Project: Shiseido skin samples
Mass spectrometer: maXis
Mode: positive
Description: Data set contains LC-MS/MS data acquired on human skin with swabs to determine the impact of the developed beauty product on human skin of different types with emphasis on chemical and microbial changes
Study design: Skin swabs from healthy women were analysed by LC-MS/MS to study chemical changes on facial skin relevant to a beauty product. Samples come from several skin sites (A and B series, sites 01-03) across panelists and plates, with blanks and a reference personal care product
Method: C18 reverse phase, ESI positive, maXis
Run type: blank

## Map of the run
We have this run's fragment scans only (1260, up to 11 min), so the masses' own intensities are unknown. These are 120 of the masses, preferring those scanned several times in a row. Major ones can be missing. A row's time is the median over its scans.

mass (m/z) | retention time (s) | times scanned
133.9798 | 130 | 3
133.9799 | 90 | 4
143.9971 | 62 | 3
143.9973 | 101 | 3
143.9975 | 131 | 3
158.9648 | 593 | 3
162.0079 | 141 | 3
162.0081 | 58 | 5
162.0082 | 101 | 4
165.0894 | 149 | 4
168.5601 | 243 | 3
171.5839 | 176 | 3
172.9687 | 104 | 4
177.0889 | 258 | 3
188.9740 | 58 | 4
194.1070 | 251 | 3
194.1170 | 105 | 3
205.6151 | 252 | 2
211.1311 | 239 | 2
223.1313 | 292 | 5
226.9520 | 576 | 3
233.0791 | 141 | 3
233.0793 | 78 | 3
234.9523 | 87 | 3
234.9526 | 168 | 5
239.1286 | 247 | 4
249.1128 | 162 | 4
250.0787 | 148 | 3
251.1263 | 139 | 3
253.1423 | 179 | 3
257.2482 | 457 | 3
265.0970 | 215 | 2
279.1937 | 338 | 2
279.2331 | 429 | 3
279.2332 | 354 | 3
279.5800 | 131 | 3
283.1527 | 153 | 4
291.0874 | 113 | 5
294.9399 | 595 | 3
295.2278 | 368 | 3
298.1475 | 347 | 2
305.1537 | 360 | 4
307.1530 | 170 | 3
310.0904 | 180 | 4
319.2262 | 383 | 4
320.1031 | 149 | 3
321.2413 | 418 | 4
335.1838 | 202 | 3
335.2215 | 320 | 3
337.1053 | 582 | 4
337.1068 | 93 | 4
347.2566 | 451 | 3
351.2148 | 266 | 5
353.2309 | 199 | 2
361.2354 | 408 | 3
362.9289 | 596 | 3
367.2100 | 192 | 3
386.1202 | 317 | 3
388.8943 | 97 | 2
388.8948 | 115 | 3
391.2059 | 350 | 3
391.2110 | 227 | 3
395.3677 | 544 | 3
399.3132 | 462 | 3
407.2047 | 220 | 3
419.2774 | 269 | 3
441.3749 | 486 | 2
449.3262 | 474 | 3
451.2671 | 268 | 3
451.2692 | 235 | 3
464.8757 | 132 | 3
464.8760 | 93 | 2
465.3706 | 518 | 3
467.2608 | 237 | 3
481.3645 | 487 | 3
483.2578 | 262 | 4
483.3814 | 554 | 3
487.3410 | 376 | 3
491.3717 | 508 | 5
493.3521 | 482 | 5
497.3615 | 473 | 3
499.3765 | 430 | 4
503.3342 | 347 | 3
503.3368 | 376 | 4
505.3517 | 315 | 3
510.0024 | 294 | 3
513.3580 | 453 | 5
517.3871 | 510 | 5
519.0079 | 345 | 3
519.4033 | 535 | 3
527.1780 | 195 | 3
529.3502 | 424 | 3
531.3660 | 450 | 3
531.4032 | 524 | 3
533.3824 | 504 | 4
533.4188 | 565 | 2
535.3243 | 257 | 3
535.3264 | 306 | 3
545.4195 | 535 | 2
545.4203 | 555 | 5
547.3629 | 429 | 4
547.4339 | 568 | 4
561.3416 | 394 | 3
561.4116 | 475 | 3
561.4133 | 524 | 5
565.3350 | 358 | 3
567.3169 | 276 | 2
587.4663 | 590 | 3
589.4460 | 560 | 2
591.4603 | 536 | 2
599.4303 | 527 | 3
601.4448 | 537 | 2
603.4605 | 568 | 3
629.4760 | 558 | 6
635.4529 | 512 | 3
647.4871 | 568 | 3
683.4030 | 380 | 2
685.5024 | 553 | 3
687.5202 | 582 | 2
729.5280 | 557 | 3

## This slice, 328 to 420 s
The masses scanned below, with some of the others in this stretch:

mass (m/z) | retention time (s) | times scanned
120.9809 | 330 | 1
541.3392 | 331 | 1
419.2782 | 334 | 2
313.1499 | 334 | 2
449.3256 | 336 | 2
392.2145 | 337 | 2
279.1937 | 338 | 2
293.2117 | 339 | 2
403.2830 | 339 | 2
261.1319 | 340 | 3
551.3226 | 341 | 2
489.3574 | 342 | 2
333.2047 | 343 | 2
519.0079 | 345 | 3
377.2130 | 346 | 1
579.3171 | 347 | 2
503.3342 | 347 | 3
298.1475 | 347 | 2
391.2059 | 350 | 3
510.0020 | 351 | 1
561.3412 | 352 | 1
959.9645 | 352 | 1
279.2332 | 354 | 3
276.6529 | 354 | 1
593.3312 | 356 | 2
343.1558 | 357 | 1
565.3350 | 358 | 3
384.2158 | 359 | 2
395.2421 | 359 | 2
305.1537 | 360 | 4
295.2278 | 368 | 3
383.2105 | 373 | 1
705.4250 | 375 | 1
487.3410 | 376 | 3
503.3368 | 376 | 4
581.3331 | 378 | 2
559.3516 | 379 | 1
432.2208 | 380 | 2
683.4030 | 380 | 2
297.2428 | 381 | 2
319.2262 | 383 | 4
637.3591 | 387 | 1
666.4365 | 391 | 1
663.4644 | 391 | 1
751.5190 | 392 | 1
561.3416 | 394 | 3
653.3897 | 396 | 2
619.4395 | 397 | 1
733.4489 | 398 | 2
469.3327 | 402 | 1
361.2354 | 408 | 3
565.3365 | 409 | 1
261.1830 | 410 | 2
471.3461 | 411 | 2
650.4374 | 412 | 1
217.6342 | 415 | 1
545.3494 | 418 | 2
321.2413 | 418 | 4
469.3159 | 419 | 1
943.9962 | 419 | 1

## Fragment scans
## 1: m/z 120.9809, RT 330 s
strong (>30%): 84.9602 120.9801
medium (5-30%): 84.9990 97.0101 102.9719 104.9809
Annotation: Likely inorganic or metal-containing ion. A better scan would help confirm this. Estimated probability 0.74.

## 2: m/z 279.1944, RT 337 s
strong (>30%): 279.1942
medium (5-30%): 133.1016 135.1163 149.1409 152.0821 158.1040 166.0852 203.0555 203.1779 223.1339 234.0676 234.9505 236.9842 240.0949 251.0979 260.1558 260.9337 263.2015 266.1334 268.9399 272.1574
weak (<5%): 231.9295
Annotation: Precursor loses C4H8 to 223.1339. Fragments with one fitting formula: 149.1409 C5H17N4O+. Formula: undetermined. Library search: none.

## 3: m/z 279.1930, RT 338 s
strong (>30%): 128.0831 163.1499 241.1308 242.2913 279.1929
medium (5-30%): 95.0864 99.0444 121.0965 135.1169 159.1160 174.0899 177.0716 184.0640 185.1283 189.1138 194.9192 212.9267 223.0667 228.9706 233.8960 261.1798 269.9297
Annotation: Fragments with one fitting formula: 163.1499 C12H19+, 95.0864 C7H11+. Formula: undetermined. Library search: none.

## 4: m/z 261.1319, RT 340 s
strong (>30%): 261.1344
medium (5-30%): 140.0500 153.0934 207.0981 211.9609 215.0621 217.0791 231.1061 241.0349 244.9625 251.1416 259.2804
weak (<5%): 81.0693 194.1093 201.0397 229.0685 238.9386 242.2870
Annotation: Precursor loses 3 H2O to 207.0981, C6H12O6 to 81.0693. Formula: undetermined. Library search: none.

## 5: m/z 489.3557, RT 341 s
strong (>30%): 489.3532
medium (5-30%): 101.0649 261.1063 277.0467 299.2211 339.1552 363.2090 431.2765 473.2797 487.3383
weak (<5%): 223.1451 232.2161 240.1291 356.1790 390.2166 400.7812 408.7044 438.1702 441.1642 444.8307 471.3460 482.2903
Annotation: Tentative composition C28H50NaO5+. The call may need more than this one scan.

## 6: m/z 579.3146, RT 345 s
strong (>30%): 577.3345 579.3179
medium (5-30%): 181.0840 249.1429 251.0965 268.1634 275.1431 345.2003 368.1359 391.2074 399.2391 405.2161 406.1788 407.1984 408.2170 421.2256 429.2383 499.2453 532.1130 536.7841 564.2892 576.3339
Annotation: Formula: undetermined. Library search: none.

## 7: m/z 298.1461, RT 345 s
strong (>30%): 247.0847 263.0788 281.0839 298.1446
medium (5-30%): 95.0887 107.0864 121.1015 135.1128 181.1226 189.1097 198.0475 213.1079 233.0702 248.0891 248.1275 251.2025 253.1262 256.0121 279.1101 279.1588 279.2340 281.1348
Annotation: Precursor loses CH3NO to 253.1262. Fragments with one fitting formula: 107.0864 C8H11+. Formula: undetermined. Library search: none.

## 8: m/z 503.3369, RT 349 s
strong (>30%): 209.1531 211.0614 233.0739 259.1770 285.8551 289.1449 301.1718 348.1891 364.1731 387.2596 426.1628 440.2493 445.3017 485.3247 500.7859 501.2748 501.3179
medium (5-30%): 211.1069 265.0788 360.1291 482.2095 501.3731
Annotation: Tentative composition C30H47O6+. Much of the strong signal is not assigned to this ion.

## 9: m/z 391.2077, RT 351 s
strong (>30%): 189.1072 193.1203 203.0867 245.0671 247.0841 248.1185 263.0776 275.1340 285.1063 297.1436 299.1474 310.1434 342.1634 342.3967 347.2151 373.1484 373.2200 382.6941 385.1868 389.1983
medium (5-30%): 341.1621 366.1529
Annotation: Precursor loses CO2 to 347.2151. Formula: undetermined. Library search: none.

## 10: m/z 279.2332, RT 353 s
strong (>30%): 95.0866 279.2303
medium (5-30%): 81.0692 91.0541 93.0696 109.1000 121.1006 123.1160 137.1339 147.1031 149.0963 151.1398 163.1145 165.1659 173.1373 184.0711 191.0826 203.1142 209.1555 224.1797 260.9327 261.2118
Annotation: Fragments with one fitting formula: 165.1659 C12H21+, 137.1339 C10H17+, 95.0866 C7H11+. Formula: undetermined. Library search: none.

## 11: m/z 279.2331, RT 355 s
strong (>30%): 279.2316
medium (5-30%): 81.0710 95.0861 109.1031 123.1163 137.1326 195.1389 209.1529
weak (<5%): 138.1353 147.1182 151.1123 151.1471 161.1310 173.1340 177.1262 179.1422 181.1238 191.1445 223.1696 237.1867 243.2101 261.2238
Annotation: Tentative: FA 18:3 (C18H30O2, [M+H]+).
Peak assignments:
81.0710 C6H9+
95.0861 C7H11+
109.1031 C8H13+
123.1163 C9H15+
137.1326 C10H17+
147.1182 C11H15+
151.1123 C10H15O+
151.1471 C11H19+
161.1310 C12H17+
177.1262 C12H17O+
179.1422 C12H19O+
181.1238 C11H17O2+
191.1445 C13H19O+
195.1389 C12H19O2+
209.1529 C13H21O2+
223.1696 C14H23O2+
237.1867 C15H25O2+
243.2101 C18H27+
261.2238 C18H29O+
279.2316 C18H31O2+ precursor

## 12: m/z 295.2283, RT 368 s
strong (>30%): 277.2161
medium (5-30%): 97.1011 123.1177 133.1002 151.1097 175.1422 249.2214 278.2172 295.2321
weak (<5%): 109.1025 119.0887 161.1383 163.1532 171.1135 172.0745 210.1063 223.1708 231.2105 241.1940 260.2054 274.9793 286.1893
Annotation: The ion is C18H31O3+. Estimated probability 0.99.
Peak assignments:
97.1011 C7H13+
123.1177 C9H15+
133.1002 C10H13+
241.1940 C18H25+
249.2214 C17H29O+
277.2161 C18H29O2+

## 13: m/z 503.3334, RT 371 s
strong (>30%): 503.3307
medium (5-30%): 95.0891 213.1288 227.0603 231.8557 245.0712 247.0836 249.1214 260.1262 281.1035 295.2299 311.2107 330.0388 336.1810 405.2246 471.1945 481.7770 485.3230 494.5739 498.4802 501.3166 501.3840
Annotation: Tentative composition C28H48NaO6+.

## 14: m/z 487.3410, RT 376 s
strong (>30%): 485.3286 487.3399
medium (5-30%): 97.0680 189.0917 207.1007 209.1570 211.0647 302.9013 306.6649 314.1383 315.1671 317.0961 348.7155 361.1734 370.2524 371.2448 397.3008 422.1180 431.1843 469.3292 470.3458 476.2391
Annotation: Tentative composition C30H47O5+.

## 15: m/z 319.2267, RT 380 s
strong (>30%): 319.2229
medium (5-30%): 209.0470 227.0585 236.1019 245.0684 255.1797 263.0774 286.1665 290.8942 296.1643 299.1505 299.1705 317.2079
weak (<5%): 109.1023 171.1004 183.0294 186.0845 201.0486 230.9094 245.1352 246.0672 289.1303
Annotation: Tentative composition C18H32NaO3+. Another ion of the same compound would help confirm this.

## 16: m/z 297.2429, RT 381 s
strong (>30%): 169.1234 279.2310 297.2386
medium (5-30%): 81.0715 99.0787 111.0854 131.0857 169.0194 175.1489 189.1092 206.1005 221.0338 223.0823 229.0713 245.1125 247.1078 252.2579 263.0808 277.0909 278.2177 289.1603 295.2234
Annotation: Precursor loses H2O to 279.2310. Fragments with one fitting formula: 81.0715 C6H9+. Tentative formulas, best first: C18H33O3+, score 0.48. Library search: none.

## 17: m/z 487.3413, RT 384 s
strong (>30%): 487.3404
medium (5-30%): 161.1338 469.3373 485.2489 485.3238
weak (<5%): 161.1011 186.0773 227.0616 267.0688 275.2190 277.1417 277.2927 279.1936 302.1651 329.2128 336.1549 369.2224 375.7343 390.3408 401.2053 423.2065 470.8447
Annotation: Tentative composition C30H47O5+. A better scan would help confirm this.

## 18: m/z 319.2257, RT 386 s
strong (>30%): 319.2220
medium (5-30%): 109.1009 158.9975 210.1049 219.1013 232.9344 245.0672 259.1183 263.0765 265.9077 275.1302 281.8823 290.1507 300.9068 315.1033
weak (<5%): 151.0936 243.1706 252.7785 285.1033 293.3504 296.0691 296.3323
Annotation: Tentative composition C18H32NaO3+. Another ion of the same compound would help confirm this.

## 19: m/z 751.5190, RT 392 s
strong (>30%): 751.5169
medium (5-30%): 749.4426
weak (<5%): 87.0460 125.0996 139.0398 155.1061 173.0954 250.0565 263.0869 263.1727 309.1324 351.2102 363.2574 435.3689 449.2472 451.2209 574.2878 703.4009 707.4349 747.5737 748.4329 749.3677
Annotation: Fragments with one fitting formula: 87.0460 C4H7O2+. Formula: undetermined. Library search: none.

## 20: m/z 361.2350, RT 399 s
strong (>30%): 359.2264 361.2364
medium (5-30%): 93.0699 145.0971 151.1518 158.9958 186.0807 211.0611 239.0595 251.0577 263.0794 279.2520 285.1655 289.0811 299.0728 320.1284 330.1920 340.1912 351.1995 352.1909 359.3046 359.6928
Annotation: Precursor loses CH5N to 330.1920. Formula: undetermined. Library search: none.

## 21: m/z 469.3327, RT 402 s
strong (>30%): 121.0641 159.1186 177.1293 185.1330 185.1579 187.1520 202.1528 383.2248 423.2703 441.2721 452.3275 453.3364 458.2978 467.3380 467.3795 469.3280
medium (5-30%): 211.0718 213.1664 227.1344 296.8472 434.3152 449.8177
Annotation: Tentative composition C30H45O4+. Much of the strong signal is not assigned to this ion.

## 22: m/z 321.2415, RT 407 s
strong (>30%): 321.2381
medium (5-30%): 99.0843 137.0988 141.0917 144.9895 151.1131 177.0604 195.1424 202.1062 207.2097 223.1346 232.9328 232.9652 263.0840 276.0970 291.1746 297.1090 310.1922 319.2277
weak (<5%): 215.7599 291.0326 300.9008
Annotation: Tentative composition C18H34NaO3+. Another ion of the same compound would help confirm this.

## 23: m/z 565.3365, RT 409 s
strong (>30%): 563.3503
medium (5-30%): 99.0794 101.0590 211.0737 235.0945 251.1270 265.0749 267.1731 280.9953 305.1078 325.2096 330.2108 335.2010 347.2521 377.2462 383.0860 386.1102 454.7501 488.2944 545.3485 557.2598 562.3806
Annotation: Formula: undetermined. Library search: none.

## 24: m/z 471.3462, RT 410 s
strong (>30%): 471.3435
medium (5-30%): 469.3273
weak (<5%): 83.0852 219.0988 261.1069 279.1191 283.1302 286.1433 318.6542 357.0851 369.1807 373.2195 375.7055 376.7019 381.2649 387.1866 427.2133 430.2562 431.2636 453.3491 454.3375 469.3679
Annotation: Tentative composition C30H47O4+. A better scan would help confirm this.

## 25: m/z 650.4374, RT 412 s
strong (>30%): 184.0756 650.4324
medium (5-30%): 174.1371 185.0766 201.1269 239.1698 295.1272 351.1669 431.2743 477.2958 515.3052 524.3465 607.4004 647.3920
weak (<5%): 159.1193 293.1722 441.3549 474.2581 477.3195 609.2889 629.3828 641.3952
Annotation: Tentatively the lipid PC 25:1;O (C33H64NO9P, [M+H]+). Estimated probability 0.57.
Peak assignments:
201.1269 C14H17O+
293.1722 C17H25O4+
431.2743 C19H44O8P+
477.2958 C24H46O7P+
607.4004 C31H60O9P+

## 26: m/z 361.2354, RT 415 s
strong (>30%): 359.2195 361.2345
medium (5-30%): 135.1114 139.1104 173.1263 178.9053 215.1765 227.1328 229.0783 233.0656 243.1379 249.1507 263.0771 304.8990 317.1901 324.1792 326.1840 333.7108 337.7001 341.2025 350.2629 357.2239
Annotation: Precursor loses C6H10O4 to 215.1765. Fragments with one fitting formula: 135.1114 C5H15N2O2+. Formula: undetermined. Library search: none.

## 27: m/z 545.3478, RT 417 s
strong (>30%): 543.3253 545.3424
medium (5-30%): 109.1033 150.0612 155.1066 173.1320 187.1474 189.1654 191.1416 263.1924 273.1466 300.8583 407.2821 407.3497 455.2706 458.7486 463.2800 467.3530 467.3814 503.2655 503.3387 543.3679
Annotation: Precursor loses C2H2O to 503.3387. Formula: undetermined. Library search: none.

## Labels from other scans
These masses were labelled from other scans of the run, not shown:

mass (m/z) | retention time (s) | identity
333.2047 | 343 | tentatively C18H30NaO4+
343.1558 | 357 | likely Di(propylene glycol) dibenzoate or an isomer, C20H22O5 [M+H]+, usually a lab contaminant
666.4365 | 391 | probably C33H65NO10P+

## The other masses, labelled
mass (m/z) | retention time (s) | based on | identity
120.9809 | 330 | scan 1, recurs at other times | probably an inorganic or metal-containing ion (perhaps background, or a peak's tail)
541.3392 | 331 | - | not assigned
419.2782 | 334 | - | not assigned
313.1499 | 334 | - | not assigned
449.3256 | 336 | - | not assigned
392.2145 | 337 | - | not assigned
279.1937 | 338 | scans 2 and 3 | not assigned
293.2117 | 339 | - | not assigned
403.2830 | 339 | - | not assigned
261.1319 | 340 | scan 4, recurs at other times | not assigned (perhaps background, or a peak's tail)
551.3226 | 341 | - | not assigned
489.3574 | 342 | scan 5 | tentatively C28H50NaO5+
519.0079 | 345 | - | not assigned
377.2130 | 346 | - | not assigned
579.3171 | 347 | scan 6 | not assigned
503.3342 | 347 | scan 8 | tentatively C30H47O6+ (the spectrum may be mixed)
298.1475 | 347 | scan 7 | not assigned
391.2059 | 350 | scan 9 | not assigned
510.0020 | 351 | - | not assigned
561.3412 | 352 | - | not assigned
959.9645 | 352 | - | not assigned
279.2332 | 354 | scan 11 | tentatively FA 18:3 or an isomer, C18H30O2 [M+H]+
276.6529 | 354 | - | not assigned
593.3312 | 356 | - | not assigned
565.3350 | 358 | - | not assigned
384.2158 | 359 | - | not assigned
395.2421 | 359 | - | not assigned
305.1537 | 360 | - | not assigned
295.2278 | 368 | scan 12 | C18H31O3+
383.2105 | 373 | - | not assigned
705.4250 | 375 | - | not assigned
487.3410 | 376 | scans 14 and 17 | tentatively C30H47O5+
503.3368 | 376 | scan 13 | tentatively C28H48NaO6+
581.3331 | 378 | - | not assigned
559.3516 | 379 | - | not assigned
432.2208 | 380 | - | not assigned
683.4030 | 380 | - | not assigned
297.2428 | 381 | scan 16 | not assigned
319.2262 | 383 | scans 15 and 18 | tentatively C18H32NaO3+
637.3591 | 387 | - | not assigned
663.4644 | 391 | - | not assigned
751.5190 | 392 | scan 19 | not assigned
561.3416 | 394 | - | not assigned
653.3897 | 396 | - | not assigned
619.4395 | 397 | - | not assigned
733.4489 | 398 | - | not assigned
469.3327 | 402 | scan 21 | tentatively C30H45O4+ (the spectrum may be mixed)
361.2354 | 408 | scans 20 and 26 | not assigned
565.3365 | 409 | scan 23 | not assigned
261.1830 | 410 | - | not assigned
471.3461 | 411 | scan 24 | tentatively C30H47O4+
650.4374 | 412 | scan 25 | tentatively PC 25:1;O, C33H64NO9P [M+H]+
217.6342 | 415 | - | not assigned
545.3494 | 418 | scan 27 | not assigned
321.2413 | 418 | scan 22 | tentatively C18H34NaO3+
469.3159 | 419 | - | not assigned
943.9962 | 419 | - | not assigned